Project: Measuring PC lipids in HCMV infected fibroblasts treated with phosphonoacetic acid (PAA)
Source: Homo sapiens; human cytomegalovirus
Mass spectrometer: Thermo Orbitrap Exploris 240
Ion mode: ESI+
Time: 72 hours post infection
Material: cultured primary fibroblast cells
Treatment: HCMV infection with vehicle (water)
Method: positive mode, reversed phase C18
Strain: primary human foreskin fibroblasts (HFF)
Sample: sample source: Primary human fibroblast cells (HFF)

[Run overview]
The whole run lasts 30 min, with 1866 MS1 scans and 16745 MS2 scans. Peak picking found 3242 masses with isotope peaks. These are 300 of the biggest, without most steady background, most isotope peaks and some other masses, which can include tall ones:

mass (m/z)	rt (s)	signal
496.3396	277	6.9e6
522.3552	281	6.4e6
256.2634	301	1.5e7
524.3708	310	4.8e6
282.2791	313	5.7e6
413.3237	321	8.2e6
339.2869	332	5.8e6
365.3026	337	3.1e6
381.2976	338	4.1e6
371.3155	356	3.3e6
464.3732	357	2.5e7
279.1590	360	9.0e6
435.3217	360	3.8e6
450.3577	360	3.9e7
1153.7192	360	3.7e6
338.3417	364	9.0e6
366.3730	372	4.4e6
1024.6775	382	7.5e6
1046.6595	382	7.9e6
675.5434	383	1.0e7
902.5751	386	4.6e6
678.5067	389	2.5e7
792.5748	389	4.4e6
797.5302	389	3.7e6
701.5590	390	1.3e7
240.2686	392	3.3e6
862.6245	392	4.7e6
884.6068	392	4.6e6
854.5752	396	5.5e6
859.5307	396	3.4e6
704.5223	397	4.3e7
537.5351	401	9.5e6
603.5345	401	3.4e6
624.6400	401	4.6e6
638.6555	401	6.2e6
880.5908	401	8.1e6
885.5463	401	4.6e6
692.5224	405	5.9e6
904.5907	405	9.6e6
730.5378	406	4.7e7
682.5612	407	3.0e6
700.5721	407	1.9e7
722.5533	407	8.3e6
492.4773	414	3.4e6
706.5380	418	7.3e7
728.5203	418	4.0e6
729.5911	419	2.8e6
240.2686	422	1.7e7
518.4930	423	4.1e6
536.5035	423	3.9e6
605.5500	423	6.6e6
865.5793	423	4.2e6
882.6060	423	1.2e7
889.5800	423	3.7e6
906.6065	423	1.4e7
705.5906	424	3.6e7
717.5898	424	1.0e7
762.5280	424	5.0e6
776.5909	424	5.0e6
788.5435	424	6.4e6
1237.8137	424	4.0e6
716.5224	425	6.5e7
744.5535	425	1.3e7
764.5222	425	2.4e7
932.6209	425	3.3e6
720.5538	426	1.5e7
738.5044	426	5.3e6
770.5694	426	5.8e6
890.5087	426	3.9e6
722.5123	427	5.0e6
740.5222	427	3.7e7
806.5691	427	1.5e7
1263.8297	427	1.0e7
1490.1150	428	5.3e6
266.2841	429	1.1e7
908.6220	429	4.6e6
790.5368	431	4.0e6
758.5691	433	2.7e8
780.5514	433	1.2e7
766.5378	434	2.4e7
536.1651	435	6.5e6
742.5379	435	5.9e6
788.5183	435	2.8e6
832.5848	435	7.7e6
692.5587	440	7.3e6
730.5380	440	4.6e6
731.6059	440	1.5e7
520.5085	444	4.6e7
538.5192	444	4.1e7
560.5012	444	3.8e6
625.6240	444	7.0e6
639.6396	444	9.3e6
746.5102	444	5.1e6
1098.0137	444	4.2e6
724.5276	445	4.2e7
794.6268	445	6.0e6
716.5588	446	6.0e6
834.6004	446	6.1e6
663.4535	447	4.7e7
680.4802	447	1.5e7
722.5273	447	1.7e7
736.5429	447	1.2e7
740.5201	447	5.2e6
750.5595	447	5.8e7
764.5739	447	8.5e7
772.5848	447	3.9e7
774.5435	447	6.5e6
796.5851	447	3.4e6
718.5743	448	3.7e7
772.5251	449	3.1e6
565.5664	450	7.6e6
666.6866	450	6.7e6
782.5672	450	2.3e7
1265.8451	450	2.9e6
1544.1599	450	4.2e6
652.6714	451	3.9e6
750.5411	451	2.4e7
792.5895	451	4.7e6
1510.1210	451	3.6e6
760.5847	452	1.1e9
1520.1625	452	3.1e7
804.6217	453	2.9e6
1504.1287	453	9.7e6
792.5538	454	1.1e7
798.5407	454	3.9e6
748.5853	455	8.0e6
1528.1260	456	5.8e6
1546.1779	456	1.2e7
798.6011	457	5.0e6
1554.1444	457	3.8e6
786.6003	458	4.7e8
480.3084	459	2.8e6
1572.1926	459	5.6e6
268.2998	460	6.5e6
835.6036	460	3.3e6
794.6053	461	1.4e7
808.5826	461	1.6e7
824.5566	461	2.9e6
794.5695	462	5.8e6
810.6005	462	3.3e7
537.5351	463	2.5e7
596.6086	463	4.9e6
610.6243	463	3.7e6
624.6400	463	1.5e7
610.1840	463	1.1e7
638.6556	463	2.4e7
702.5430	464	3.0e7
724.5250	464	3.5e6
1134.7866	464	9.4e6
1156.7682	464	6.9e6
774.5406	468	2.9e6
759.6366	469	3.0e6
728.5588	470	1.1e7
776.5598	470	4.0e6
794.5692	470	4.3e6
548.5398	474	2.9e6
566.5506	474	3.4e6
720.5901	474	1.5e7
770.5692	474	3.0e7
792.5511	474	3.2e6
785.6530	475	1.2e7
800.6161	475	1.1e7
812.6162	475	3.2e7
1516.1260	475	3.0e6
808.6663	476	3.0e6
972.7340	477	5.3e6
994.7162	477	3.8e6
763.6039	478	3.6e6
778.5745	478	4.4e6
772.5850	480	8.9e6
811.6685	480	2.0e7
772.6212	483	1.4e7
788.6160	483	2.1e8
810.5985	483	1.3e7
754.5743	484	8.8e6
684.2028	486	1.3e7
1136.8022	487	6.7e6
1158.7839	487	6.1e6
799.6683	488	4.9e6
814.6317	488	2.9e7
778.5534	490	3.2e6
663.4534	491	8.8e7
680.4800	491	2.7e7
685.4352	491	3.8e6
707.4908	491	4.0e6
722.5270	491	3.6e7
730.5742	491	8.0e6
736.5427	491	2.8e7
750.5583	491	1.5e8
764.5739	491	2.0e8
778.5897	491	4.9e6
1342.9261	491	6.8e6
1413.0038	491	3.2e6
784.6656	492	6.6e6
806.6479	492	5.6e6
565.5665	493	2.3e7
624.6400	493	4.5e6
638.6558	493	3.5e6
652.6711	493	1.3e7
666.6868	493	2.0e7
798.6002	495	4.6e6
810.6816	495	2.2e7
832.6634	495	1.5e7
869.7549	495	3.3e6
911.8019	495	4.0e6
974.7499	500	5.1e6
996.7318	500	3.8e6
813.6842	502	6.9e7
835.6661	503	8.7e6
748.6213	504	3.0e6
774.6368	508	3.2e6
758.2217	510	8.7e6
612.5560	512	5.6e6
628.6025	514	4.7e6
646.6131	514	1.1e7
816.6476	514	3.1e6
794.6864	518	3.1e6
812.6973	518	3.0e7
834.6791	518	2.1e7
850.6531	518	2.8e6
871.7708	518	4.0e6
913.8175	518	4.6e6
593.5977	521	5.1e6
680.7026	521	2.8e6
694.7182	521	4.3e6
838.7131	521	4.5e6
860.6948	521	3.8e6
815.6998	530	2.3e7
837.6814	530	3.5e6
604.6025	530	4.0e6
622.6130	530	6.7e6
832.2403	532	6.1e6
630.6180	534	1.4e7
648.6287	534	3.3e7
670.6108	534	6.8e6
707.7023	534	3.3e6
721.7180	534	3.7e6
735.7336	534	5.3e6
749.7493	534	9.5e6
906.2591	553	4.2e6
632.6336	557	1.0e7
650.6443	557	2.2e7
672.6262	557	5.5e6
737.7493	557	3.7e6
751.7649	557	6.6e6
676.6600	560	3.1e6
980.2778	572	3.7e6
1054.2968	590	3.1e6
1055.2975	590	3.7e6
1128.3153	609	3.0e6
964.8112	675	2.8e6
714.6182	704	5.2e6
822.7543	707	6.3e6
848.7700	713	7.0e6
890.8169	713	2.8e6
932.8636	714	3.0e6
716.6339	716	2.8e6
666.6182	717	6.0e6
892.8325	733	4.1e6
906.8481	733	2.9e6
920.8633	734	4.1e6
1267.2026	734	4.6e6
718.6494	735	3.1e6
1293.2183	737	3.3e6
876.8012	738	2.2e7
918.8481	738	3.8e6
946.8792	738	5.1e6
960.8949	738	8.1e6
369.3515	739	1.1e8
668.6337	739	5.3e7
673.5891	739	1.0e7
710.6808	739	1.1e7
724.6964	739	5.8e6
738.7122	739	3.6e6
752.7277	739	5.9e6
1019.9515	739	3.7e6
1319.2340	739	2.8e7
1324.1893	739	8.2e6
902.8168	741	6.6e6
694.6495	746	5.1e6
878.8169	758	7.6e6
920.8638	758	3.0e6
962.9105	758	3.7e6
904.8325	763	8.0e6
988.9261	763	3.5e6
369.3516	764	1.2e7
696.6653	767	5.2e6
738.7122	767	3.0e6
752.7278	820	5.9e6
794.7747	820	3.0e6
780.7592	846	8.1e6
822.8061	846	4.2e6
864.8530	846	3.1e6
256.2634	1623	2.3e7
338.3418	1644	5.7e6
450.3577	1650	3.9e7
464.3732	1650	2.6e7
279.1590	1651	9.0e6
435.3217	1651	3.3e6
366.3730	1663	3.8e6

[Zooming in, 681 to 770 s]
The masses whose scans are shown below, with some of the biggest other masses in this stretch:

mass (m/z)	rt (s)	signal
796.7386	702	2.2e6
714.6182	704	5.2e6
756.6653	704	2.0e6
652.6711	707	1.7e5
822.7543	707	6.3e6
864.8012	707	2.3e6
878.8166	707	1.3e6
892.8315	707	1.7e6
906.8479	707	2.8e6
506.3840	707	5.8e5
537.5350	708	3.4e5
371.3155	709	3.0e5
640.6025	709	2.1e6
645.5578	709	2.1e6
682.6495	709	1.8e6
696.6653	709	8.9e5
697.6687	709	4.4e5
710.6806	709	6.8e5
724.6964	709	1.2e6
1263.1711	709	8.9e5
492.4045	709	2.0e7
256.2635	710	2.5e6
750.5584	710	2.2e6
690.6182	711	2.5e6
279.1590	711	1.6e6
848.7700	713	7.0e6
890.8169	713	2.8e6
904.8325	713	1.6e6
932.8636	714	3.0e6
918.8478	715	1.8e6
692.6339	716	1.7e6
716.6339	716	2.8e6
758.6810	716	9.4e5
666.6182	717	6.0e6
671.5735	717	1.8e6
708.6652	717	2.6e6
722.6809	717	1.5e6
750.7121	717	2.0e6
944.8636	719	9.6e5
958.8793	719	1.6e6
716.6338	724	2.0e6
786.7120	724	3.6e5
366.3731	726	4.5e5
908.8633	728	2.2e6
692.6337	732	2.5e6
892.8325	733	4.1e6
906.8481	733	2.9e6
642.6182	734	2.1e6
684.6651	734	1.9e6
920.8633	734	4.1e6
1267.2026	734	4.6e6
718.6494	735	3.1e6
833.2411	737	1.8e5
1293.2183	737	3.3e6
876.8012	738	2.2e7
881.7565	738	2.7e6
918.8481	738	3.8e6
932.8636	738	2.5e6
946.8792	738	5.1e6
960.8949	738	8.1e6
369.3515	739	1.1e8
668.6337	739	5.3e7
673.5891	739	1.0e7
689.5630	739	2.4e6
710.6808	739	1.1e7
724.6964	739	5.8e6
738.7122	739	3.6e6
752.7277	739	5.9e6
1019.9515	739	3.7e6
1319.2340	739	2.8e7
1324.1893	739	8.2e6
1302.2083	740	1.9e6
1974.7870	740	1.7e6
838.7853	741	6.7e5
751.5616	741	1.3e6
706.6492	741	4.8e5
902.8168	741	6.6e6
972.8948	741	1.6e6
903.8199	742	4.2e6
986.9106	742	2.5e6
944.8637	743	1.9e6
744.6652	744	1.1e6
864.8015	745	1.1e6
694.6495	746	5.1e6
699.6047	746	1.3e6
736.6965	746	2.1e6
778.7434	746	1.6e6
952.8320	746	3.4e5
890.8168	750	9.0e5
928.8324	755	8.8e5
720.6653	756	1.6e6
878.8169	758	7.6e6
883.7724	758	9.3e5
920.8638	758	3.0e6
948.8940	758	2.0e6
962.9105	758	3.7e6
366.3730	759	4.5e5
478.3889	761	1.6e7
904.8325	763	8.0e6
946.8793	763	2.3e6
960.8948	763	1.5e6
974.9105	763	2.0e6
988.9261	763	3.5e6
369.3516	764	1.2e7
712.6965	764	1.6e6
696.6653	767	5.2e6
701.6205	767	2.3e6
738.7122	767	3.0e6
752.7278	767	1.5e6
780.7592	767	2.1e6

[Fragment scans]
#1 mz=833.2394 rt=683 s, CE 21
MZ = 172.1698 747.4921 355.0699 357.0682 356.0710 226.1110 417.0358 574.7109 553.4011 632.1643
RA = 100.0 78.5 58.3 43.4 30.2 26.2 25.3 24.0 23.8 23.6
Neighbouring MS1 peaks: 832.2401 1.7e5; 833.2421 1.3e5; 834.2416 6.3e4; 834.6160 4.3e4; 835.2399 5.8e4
Not annotated.

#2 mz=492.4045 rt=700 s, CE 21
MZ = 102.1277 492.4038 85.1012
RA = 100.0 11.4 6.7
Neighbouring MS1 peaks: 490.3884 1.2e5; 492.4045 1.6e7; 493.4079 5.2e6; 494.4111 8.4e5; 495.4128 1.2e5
Best ion formula, uncertain: C30H54NO4+. (p = 0.51).
Fragment ions: 85.1012 = C6H13+; 102.1277 = C6H16N+; 492.4038 = C30H54NO4+ precursor

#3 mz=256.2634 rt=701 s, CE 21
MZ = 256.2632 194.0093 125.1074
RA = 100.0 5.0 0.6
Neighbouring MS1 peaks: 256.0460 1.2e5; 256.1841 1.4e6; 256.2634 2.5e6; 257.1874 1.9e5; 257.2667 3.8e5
Ion formula C16H34NO+; adduct and structure open. May be an in-source fragment.

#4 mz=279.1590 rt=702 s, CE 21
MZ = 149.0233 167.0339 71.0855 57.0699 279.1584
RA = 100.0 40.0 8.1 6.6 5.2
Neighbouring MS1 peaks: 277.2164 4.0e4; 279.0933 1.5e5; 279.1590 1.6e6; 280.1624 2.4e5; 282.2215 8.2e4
[M+H]+ of C16H22O4; best candidate, uncertain: MEHP, CCCCC(CC)COC(=O)c1ccccc1C(=O)O. (p = 0.67).
Candidates for C16H22O4 [M+H]+, with the chance of each: 0.67 MEHP, CCCCC(CC)COC(=O)c1ccccc1C(=O)O; 0.04 Octyl hydrogen phthalate, CCCCCCCCOC(=O)c1ccccc1C(=O)O; 0.29 something else
Fragment ions: 57.0699 = C4H9+; 71.0855 = C5H11+; 149.0233 = C8H5O3+; 167.0339 = C8H7O4+; 279.1584 = C16H23O4+ precursor

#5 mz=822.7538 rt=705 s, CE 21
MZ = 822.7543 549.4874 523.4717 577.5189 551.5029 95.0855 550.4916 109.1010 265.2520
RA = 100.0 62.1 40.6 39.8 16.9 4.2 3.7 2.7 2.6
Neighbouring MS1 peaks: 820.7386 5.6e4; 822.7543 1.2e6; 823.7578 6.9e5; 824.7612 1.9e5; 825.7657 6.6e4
Lipid: TG 48:1 (C51H96O6, [M+NH4]+).
Fragment ions: 95.0855 = C7H11+; 109.1010 = C8H13+; 265.2520 = C18H33O+; 523.4717 = C33H63O4+; 549.4874 = C35H65O4+; 551.5029 = C35H67O4+; 577.5189 = C37H69O4+; 822.7543 = C51H100NO6+ precursor

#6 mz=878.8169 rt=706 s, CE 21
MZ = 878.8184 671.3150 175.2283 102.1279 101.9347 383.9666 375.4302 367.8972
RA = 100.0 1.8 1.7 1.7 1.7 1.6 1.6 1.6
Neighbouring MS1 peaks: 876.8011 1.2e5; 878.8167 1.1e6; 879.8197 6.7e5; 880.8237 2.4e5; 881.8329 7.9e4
Best ion formula, uncertain: C55H108NO6+. This scan alone may not settle the call.

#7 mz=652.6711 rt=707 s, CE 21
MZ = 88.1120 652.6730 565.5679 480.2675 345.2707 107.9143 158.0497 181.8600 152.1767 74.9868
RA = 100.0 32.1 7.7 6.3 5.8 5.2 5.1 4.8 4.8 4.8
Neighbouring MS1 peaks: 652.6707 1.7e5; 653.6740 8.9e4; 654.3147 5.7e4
Candidate ion formulas, none certain: C41H86N3O2+, score 0.26.

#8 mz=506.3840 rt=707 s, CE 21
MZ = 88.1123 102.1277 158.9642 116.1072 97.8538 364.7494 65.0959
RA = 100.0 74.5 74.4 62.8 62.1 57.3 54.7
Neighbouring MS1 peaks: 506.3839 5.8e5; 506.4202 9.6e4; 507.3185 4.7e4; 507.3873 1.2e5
Best ion formula, uncertain: C30H52NO5+. Some main peaks are unassigned, so the spectrum may be mixed.

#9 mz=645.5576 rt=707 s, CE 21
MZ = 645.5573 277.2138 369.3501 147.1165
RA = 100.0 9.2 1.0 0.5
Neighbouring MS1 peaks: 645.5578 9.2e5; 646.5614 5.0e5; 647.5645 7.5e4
A weak lead: CE 16:1, C43H74O2, [M+Na]+. (p = 0.60).
Fragment ions: 147.1165 = C11H15+; 277.2138 = C16H30NaO2+; 645.5573 = C43H74NaO2+ precursor

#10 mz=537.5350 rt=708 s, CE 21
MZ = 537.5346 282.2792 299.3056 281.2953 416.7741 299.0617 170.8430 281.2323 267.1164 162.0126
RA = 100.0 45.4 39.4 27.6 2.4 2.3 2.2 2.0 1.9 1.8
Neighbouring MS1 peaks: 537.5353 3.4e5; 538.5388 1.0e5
[M+H]+ of C34H68N2O2; probably N-[2-(hexadecanoylamino)ethyl]hexadecanamide, CCCCCCCCCCCCCCCC(=O)NCCNC(=O)CCCCCCCCCCCCCCC or a near isomer. (p = 0.72).
Fragment ions: 281.2953 = C18H37N2+; 282.2792 = C18H36NO+; 299.3056 = C18H39N2O+; 537.5346 = C34H69N2O2+ precursor

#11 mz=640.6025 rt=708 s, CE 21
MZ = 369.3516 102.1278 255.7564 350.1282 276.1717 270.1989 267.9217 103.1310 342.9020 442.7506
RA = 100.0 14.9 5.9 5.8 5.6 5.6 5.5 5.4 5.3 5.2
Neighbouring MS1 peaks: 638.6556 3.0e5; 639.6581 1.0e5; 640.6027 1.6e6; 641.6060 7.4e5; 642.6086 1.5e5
Comes out with scan 9, and together they fit one molecule, C43H74O2, as [M+Na]+ there and [M+NH4]+ here. That would make the ion C43H78NO2+.
Fragment ions: 369.3516 = C27H45+

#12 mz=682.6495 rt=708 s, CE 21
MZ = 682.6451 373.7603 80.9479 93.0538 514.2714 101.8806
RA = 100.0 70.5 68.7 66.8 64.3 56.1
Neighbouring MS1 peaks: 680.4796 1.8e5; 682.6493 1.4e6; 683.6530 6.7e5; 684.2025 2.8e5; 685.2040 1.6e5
Reads as siloxane background ion. This scan alone may not settle the call. (p = 0.93)

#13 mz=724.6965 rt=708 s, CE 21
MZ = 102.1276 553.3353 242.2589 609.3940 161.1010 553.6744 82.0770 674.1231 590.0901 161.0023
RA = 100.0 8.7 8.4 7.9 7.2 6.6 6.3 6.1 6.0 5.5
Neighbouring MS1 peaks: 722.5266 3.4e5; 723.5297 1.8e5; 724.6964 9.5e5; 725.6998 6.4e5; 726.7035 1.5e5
Best ion formula, uncertain: C49H90NO2+. (p = 0.55)

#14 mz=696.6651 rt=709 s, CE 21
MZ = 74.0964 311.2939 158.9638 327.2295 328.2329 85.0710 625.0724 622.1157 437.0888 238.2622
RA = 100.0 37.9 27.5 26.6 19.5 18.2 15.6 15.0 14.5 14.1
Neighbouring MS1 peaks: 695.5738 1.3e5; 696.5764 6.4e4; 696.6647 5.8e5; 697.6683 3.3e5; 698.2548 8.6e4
Candidate ion formulas, none certain: C47H86NO2+, score 0.39.

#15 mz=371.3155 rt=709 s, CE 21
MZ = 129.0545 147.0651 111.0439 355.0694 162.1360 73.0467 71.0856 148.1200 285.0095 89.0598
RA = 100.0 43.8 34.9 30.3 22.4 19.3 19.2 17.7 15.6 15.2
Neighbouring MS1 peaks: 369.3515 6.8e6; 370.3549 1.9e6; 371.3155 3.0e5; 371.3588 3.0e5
Likely Di(2-ethylhexyl) adipate, CCCCC(CC)COC(=O)CCCCC(=O)OCC(CC)CCCC (C22H42O4, [M+H]+). This scan alone may not settle the call. (p = 0.70).
Candidates for C22H42O4 [M+H]+, with the chance of each: 0.70 Di(2-ethylhexyl) adipate, CCCCC(CC)COC(=O)CCCCC(=O)OCC(CC)CCCC; 0.06 Dioctyl adipate, CCCCCCCCOC(=O)CCCCC(=O)OCCCCCCCC; 0.24 something else
Fragment ions: 71.0856 = C5H11+; 111.0439 = C6H7O2+; 129.0545 = C6H9O3+; 147.0651 = C6H11O4+

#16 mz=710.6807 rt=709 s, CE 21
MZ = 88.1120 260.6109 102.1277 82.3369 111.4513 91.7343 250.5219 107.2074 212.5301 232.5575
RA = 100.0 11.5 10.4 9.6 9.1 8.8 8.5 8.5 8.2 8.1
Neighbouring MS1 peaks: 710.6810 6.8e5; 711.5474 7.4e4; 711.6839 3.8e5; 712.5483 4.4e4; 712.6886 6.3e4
Best ion formula, uncertain: C48H88NO2+. (p = 0.81)

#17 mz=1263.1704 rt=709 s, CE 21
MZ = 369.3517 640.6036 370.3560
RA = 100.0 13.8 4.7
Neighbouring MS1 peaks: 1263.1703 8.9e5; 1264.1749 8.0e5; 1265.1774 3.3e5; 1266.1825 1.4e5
A weak lead: CE 16:1, C43H74O2, [2M+NH4]+. Another ion of the same compound would help confirm this. (p = 0.66).
Fragment ions: 369.3517 = C27H45+

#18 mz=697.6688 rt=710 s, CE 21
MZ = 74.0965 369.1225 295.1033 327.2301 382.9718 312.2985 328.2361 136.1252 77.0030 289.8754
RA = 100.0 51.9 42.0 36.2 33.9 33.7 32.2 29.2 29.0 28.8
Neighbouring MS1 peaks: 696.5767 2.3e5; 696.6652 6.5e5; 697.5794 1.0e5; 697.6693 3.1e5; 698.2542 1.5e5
Best ion formula, uncertain: C47H86NO2+. What was isolated is the M+1 isotope of that ion.

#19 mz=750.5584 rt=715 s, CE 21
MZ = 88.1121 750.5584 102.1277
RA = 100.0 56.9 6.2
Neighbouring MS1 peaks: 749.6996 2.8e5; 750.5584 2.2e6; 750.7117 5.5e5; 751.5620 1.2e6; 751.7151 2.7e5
Candidate ion formulas, none certain: C47H77NO4P+, score 0.25.

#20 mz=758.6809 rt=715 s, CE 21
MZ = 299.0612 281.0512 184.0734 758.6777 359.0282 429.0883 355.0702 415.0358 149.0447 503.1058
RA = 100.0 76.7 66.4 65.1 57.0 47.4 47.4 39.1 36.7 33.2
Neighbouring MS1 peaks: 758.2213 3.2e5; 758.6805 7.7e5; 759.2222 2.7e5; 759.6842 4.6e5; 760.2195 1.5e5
Unassigned.

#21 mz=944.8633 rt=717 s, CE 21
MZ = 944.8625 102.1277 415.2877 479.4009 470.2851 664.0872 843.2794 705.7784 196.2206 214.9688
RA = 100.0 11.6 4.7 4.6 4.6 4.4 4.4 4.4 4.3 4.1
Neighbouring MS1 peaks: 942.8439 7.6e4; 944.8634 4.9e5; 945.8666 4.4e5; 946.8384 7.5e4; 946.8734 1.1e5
Best ion formula, uncertain: C60H114NO6+.

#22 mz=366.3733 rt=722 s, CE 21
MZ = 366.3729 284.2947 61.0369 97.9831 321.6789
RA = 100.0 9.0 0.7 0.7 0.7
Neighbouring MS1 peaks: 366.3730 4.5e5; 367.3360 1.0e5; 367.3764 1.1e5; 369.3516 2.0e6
Best ion formula, uncertain: C24H48NO+. (p = 0.82).
Candidates for C24H47NO [M+H]+, with the chance of each: 0.14 N-cyclohexyloctadecanamide, CCCCCCCCCCCCCCCCCC(=O)NC1CCCCC1; 0.86 something else
Fragment ions: 284.2947 = C18H38NO+ (loss of C6H10); 366.3729 = C24H48NO+ precursor

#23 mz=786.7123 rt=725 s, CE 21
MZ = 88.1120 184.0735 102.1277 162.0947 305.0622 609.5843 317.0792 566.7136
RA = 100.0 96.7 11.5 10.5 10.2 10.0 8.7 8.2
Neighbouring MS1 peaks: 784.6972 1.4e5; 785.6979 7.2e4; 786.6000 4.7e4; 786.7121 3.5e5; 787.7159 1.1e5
Unknown.

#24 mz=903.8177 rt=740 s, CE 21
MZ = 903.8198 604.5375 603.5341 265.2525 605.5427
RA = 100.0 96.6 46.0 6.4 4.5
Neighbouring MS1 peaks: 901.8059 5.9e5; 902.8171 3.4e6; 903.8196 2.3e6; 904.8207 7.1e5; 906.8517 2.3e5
Ion formula C57H108NO6+; adduct and structure open. What was isolated is the M+1 isotope of that ion.

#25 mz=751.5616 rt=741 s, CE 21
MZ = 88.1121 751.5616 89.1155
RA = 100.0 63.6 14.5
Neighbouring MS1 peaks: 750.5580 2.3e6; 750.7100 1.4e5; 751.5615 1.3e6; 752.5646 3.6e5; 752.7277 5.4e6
Candidate ion formulas, none certain: C46H75N2O6+, score 0.09.

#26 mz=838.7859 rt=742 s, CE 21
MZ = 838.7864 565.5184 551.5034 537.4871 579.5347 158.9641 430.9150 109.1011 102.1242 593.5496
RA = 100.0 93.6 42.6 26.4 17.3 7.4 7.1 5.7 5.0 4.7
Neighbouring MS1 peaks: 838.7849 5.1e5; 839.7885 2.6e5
Level 3: TG 49:0 | C52H100O6 | [M+NH4]+.
Fragment ions: 109.1011 = C8H13+; 537.4871 = C34H65O4+; 551.5034 = C35H67O4+; 565.5184 = C36H69O4+; 579.5347 = C37H71O4+; 593.5496 = C38H73O4+; 838.7864 = C52H104NO6+ precursor

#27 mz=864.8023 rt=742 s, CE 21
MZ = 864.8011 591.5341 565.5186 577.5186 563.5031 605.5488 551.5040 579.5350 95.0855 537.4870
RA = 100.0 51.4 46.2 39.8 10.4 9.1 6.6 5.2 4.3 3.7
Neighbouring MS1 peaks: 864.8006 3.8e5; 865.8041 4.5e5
Level 3: TG 51:1 | C54H102O6 | [M+NH4]+.
Fragment ions: 95.0855 = C7H11+; 537.4870 = C34H65O4+; 551.5040 = C35H67O4+; 563.5031 = C36H67O4+; 565.5186 = C36H69O4+; 577.5186 = C37H69O4+; 579.5350 = C37H71O4+; 591.5341 = C38H71O4+; 605.5488 = C39H73O4+; 864.8011 = C54H106NO6+ precursor

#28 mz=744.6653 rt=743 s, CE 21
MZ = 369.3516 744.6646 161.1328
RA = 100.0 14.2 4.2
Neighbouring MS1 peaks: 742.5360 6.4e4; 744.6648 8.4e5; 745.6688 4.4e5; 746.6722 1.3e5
Level 3: CE 24:5 | C51H82O2 | [M+NH4]+.
Fragment ions: 161.1328 = C12H17+; 369.3516 = C27H45+; 744.6646 = C51H86NO2+ precursor

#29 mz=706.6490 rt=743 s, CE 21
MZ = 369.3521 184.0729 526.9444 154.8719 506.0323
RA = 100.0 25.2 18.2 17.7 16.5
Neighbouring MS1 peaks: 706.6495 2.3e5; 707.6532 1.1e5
Fragments are those of a cholesteryl ester. Mass fits CE 21:3, C48H80O2, as [M+NH4]+.
Fragment ions: 369.3521 = C27H45+

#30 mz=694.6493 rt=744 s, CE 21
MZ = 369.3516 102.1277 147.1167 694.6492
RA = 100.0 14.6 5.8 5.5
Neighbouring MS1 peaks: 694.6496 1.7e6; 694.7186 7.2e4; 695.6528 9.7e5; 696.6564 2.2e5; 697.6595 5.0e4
Ion formula C47H84NO2+; adduct and structure open. (p = 1.00).
Fragment ions: 147.1167 = C11H15+; 369.3516 = C27H45+; 694.6492 = C47H84NO2+ precursor

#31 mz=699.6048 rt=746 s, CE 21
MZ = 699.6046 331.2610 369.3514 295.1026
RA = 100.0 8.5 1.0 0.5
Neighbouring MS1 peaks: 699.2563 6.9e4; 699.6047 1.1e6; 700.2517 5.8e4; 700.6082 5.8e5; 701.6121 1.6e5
[M+Na]+ of CE 20:2, C47H80O2. (p = 0.91).
Fragment ions: 331.2610 = C20H36NaO2+; 369.3514 = C27H45+; 699.6046 = C47H80NaO2+ precursor

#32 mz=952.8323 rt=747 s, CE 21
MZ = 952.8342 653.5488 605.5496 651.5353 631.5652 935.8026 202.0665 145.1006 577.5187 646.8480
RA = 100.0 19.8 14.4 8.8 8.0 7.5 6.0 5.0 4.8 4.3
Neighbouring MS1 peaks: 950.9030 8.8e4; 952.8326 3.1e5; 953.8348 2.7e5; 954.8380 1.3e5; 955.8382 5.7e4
[M+NH4]+ of TG 58:6, C61H106O6 (rule-based lipid annotation).
Fragment ions: 145.1006 = C11H13+; 577.5187 = C37H69O4+; 605.5496 = C39H73O4+; 631.5652 = C41H75O4+; 651.5353 = C43H71O4+; 653.5488 = C43H73O4+; 952.8342 = C61H110NO6+ precursor

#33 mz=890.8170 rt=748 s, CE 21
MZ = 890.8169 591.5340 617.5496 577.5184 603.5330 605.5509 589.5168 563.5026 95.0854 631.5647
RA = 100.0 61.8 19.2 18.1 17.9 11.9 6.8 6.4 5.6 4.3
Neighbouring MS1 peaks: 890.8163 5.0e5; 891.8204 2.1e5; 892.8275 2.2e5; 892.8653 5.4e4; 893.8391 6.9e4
Lipid: TG 53:2 (C56H104O6, [M+NH4]+).
Fragment ions: 95.0854 = C7H11+; 563.5026 = C36H67O4+; 577.5184 = C37H69O4+; 591.5340 = C38H71O4+; 603.5330 = C39H71O4+; 605.5509 = C39H73O4+; 617.5496 = C40H73O4+; 631.5647 = C41H75O4+; 890.8169 = C56H108NO6+ precursor

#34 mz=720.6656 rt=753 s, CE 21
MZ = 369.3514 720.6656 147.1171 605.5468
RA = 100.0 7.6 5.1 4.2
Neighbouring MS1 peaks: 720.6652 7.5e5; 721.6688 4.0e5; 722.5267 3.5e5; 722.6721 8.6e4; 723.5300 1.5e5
CE 22:3, C49H82O2, [M+NH4]+; cholesteryl ester by its class-specific fragments.
Fragment ions: 147.1171 = C11H15+; 369.3514 = C27H45+; 720.6656 = C49H86NO2+ precursor

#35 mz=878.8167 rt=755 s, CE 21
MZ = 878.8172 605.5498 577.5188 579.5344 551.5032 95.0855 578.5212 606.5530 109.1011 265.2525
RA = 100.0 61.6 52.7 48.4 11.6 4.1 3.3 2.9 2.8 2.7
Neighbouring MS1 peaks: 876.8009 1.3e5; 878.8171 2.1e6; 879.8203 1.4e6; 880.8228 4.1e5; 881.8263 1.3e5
triacylglycerol; TG 52:1; C55H104O6; [M+NH4]+.
Fragment ions: 95.0855 = C7H11+; 109.1011 = C8H13+; 265.2525 = C18H33O+; 551.5032 = C35H67O4+; 577.5188 = C37H69O4+; 579.5344 = C37H71O4+; 605.5498 = C39H73O4+; 878.8172 = C55H108NO6+ precursor

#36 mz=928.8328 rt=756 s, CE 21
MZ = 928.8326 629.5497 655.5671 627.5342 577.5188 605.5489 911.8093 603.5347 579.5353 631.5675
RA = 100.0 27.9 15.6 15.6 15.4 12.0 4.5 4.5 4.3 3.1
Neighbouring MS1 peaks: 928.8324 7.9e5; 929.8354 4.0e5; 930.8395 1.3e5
Level 3: TG 56:4 | C59H106O6 | [M+NH4]+. Sum composition; the individual chains are not resolved.
Fragment ions: 577.5188 = C37H69O4+; 579.5353 = C37H71O4+; 603.5347 = C39H71O4+; 605.5489 = C39H73O4+; 627.5342 = C41H71O4+; 629.5497 = C41H73O4+; 631.5675 = C41H75O4+; 655.5671 = C43H75O4+; 928.8326 = C59H110NO6+ precursor

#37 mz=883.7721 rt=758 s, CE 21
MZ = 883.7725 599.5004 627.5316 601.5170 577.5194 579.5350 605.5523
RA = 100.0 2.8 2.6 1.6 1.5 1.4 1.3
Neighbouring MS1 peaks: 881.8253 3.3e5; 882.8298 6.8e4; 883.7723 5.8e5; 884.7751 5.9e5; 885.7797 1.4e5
Comes out with scan 35, and together they fit one molecule, C55H104O6, as [M+NH4]+ there and [M+Na]+ here. That would make the ion C55H104NaO6+.
Fragment ions: 577.5194 = C37H69O4+; 579.5350 = C37H71O4+; 599.5004 = C37H68NaO4+; 601.5170 = C37H70NaO4+; 627.5316 = C39H72NaO4+; 883.7725 = C55H104NaO6+ precursor

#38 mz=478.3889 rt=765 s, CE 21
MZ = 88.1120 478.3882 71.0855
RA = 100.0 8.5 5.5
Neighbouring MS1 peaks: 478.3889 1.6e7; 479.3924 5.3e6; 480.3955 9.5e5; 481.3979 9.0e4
Best ion formula, uncertain: C29H52NO4+. (p = 0.74).
Fragment ions: 71.0855 = C5H11+; 88.1120 = C5H14N+; 478.3882 = C29H52NO4+ precursor

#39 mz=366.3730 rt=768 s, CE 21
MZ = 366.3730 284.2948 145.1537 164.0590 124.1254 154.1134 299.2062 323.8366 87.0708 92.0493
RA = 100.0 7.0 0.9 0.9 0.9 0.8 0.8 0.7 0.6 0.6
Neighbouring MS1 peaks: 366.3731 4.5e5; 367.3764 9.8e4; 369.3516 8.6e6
Best ion formula, uncertain: C24H48NO+. (p = 0.85).
Fragment ions: 284.2948 = C18H38NO+ (loss of C6H10); 366.3730 = C24H48NO+ precursor

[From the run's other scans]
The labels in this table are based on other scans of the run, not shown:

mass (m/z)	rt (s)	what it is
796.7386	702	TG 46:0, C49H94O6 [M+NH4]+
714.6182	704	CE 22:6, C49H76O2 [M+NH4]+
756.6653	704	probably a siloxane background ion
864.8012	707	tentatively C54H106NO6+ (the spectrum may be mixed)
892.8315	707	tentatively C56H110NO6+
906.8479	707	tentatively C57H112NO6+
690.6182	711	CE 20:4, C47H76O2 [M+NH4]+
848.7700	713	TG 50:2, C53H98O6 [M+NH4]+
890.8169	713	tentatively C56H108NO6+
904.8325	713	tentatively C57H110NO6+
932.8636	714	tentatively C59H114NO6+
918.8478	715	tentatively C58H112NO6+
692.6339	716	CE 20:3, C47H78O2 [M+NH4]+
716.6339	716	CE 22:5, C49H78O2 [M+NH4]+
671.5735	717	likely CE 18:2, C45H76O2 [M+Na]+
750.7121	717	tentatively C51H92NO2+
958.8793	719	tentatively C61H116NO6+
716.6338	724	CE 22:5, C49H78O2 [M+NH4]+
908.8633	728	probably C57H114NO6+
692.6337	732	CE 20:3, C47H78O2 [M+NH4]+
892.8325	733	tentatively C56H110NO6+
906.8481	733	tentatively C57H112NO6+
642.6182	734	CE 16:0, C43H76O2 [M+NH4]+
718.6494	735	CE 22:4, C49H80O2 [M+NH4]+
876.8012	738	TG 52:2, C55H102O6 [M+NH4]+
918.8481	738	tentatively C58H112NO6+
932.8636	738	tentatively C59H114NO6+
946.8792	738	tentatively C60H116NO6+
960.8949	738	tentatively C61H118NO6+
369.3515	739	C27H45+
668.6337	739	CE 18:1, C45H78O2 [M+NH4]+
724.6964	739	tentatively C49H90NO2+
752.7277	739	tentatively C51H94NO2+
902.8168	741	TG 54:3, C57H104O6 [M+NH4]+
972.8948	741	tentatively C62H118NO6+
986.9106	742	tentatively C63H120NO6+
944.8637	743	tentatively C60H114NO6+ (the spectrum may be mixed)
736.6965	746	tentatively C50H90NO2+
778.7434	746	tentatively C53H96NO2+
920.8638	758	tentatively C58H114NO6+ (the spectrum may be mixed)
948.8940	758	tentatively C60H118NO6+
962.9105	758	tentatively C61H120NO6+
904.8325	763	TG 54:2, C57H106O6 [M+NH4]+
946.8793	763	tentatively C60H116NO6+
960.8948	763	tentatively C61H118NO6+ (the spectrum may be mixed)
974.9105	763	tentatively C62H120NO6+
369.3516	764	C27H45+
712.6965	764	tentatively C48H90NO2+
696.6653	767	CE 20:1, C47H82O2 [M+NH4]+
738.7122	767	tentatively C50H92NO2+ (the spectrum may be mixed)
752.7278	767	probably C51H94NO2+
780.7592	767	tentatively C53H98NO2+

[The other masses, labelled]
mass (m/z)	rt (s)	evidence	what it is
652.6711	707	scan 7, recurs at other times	no label (perhaps background, or a peak's tail)
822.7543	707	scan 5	TG 48:1, C51H96O6 [M+NH4]+
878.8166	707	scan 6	tentatively C55H108NO6+
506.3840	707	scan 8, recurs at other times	tentatively C30H52NO5+ (the spectrum may be mixed) (perhaps background, or a peak's tail)
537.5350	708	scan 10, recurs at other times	likely N-[2-(hexadecanoylamino)ethyl]hexadecanamide or an isomer, C34H68N2O2 [M+H]+, usually a lab contaminant (perhaps background, or a peak's tail)
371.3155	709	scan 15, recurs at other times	likely Di(2-ethylhexyl) adipate, C22H42O4 [M+H]+, usually a lab contaminant (perhaps background, or a peak's tail)
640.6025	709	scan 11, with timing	probably [M+NH4]+ of the molecule that gives 645.5578 (tentatively CE 16:1)
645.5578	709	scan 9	tentatively CE 16:1, C43H74O2 [M+Na]+
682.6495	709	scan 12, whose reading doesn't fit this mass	no label
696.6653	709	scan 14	no label
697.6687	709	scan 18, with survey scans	probably an isotope peak of 696.6653
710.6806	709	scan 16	tentatively C48H88NO2+
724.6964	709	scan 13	tentatively C49H90NO2+
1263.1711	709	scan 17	tentatively CE 16:1, C43H74O2 [2M+NH4]+
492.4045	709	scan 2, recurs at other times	tentatively C30H54NO4+ (perhaps background, or a peak's tail)
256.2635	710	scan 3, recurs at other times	probably C16H34NO+ (perhaps background, or a peak's tail)
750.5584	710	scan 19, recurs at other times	no label (perhaps background, or a peak's tail)
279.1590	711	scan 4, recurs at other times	tentatively MEHP, C16H22O4 [M+H]+, usually a lab contaminant (perhaps background, or a peak's tail)
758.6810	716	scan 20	no label
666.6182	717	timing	probably [M+NH4]+ of the molecule that gives 671.5735 (likely CE 18:2)
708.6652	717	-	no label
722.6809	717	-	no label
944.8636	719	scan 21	tentatively C60H114NO6+
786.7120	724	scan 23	no label
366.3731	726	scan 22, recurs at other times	tentatively C24H48NO+ (perhaps background, or a peak's tail)
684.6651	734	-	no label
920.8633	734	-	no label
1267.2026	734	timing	probably [2M+NH4]+ of the molecule that gives 642.6182 (CE 16:0)
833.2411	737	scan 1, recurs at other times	no label (perhaps background, or a peak's tail)
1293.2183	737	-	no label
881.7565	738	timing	probably [M+Na]+ of the molecule that gives 876.8012 (TG 52:2)
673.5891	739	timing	probably [M+Na]+ of the molecule that gives 668.6337 (CE 18:1)
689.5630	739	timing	probably [M+K]+ of the molecule that gives 668.6337 (CE 18:1)
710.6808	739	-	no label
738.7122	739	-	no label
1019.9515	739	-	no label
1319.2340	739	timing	probably [2M+NH4]+ of the molecule that gives 668.6337 (CE 18:1)
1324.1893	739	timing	probably [2M+Na]+ of the molecule that gives 668.6337 (CE 18:1)
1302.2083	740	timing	probably [2M+H]+ of the molecule that gives 668.6337 (CE 18:1)
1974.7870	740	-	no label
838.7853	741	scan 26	TG 49:0, C52H100O6 [M+NH4]+
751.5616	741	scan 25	no label
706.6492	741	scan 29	CE 21:3, C48H80O2 [M+NH4]+
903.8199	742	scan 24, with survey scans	probably an isotope peak of 902.8168
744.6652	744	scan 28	CE 24:5, C51H82O2 [M+NH4]+
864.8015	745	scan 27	TG 51:1, C54H102O6 [M+NH4]+
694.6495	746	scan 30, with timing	probably [M+NH4]+ of the molecule that gives 699.6047 (CE 20:2)
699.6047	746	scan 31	CE 20:2, C47H80O2 [M+Na]+
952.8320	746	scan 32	TG 58:6, C61H106O6 [M+NH4]+
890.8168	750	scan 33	TG 53:2, C56H104O6 [M+NH4]+
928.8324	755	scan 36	TG 56:4, C59H106O6 [M+NH4]+
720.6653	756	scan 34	CE 22:3, C49H82O2 [M+NH4]+
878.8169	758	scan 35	TG 52:1, C55H104O6 [M+NH4]+
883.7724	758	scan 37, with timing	probably [M+Na]+ of the molecule that gives 878.8169 (TG 52:1)
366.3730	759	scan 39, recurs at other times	tentatively C24H48NO+ (perhaps background, or a peak's tail)
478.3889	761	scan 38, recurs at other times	tentatively C29H52NO4+ (perhaps background, or a peak's tail)
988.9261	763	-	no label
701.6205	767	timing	probably [M+Na]+ of the molecule that gives 696.6653 (CE 20:1)

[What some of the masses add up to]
- At 709 s, 2 masses probably come from one molecule, tentatively CE 16:1 (C43H74O2): 645.5578 [M+Na]+ and 640.6025 [M+NH4]+.
- At 717 s, 2 masses probably come from one molecule, likely CE 18:2 (C45H76O2): 671.5735 [M+Na]+ and 666.6182 [M+NH4]+.
- At 734 s, 2 masses probably come from one molecule, CE 16:0 (C43H76O2): 642.6182 [M+NH4]+ and 1267.2026 [2M+NH4]+.
- At 738 s, 2 masses probably come from one molecule, TG 52:2 (C55H102O6): 876.8012 [M+NH4]+ and 881.7565 [M+Na]+.
- At 739 s, 6 masses probably come from one molecule, CE 18:1 (C45H78O2): 668.6337 [M+NH4]+, 673.5891 [M+Na]+, 689.5630 [M+K]+, 1302.2083 [2M+H]+, 1324.1893 [2M+Na]+ and 1319.2340 [2M+NH4]+.
- At 746 s, 2 masses probably come from one molecule, CE 20:2 (C47H80O2): 699.6047 [M+Na]+ and 694.6495 [M+NH4]+.
- At 758 s, 2 masses probably come from one molecule, TG 52:1 (C55H104O6): 878.8169 [M+NH4]+ and 883.7724 [M+Na]+.
- At 767 s, 2 masses probably come from one molecule, CE 20:1 (C47H82O2): 696.6653 [M+NH4]+ and 701.6205 [M+Na]+.